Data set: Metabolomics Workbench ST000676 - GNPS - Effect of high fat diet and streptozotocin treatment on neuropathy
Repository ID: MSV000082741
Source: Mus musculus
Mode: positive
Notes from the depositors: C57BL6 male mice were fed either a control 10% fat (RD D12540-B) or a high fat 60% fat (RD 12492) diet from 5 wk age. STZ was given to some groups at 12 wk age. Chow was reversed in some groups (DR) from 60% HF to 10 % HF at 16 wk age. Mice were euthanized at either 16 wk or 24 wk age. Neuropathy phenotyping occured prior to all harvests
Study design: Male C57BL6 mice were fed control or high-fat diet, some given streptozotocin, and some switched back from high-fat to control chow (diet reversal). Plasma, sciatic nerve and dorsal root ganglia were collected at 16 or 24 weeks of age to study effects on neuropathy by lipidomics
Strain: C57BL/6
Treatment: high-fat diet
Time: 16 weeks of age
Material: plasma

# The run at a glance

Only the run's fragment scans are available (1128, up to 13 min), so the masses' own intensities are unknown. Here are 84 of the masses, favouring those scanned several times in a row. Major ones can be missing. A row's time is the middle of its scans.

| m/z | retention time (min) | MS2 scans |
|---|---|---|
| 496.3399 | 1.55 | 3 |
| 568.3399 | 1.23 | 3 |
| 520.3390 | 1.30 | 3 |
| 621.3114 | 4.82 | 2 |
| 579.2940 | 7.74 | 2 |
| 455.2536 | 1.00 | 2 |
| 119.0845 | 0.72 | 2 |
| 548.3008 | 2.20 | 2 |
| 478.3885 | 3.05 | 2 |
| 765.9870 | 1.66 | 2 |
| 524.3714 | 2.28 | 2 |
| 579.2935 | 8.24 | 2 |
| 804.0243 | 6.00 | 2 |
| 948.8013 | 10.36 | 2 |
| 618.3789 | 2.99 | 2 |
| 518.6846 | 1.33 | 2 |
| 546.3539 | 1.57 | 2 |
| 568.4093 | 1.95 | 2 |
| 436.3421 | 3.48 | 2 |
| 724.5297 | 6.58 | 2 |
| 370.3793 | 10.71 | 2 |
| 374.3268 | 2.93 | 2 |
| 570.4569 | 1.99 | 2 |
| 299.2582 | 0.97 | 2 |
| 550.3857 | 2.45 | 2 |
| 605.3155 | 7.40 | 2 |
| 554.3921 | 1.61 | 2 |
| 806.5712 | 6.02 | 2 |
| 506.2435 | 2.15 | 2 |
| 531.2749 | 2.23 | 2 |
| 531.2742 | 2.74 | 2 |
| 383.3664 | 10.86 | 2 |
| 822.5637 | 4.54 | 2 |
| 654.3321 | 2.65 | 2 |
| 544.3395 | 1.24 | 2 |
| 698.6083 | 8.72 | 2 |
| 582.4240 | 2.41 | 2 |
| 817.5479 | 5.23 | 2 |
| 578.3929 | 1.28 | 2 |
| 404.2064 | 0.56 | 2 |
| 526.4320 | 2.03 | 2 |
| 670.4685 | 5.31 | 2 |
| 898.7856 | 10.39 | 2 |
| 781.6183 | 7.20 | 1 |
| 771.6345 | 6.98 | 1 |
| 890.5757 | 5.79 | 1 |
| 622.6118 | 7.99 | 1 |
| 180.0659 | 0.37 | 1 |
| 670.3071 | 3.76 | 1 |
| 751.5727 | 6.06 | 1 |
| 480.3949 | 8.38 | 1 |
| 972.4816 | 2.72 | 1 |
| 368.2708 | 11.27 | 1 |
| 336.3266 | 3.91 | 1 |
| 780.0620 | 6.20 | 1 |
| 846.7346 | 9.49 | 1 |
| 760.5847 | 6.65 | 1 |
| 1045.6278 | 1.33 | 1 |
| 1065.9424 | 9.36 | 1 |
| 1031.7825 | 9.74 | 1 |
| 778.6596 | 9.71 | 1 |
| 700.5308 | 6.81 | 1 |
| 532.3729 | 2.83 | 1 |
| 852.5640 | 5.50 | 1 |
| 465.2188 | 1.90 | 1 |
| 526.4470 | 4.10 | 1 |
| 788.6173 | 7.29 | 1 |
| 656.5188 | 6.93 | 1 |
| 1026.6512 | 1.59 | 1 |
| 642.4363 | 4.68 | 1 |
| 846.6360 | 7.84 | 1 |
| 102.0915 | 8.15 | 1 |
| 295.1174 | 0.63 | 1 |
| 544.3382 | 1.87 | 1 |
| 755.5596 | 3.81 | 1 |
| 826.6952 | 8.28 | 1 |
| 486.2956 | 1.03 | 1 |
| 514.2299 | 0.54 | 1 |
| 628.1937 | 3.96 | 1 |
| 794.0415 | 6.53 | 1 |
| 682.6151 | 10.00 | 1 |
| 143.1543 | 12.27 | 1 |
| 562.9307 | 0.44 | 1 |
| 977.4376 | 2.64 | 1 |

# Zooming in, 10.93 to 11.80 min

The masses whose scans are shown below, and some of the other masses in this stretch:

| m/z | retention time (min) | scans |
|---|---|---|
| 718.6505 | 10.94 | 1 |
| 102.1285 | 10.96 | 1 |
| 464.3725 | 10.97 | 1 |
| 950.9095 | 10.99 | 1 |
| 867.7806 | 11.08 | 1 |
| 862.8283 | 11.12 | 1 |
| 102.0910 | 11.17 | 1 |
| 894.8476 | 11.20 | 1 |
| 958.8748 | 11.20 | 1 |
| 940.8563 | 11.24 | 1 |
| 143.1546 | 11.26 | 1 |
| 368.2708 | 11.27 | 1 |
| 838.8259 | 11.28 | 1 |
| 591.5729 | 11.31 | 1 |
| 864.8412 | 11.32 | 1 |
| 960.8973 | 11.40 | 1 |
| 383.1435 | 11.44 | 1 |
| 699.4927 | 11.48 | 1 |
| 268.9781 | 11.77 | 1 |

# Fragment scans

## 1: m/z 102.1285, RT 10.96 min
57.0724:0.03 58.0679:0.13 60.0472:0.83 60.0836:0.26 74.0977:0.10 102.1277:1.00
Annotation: Best ion formula, uncertain: C6H16N+. Possibly formed in the source.

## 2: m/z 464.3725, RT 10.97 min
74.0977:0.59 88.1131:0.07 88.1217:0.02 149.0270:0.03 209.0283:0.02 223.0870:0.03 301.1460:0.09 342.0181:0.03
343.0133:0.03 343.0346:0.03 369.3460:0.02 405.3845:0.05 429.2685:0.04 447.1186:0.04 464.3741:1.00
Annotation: Best ion formula, uncertain: C28H50NO4+. This scan alone may not settle the call.

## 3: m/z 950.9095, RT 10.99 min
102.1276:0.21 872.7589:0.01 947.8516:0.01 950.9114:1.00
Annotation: Best ion formula, uncertain: C60H120NO6+. This scan alone may not settle the call. Estimated probability 0.75.

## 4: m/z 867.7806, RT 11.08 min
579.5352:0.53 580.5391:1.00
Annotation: Best ion formula, uncertain: C55H104NaO5+.

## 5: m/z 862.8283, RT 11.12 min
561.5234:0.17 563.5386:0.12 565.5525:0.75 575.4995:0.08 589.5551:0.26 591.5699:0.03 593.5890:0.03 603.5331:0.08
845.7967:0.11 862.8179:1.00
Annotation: C55H104O5, [M+NH4]+: TG O-52:2 or an isomer (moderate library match). Only the total of carbons and double bonds is known. Compound class: ether triacylglycerol.
Assigned peaks: 565.5525 C37H73O3+; 591.5699 C39H75O3+; 862.8179 C55H108NO5+ (precursor)

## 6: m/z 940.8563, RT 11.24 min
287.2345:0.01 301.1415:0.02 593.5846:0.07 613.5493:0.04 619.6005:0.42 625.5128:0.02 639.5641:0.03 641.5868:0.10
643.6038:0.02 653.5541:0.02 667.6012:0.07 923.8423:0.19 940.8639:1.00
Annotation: Best ion formula, uncertain: C61H112NO5+.

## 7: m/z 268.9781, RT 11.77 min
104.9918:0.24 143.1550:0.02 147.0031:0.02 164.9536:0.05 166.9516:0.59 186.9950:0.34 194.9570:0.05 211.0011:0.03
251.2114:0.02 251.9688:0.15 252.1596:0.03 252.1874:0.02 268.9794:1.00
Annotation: Likely inorganic or metal-containing ion. Estimated probability 0.80.

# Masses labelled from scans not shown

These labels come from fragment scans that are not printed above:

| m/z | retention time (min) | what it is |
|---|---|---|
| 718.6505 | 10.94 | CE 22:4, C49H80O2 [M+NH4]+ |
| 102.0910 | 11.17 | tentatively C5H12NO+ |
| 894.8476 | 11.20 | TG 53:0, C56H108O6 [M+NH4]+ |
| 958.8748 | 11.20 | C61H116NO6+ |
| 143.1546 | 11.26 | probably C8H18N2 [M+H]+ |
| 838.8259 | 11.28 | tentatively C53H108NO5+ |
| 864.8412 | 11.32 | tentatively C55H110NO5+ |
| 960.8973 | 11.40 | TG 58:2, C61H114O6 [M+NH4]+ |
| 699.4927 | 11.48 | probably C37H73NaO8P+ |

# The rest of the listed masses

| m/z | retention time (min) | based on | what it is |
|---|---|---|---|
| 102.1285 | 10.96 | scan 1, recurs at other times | tentatively C6H16N+ (perhaps background, or a peak's tail) |
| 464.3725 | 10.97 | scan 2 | tentatively C28H50NO4+ |
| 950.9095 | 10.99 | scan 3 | tentatively C60H120NO6+ |
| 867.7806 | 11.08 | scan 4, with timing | probably [M+Na]+ of the molecule that gives 862.8283 (tentatively TG O-52:2 or an isomer) |
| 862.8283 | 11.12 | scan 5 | tentatively TG O-52:2 or an isomer, C55H104O5 [M+NH4]+ |
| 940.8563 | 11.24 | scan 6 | perhaps an isotope peak of C61H112NO5+ |
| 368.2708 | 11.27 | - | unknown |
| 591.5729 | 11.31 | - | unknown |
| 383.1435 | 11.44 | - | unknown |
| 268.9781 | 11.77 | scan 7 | probably an inorganic or metal-containing ion |

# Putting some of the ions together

- At 11.12 min, 2 masses probably come from one molecule, tentatively TG O-52:2 or an isomer (C55H104O5): 862.8283 [M+NH4]+ and 867.7806 [M+Na]+.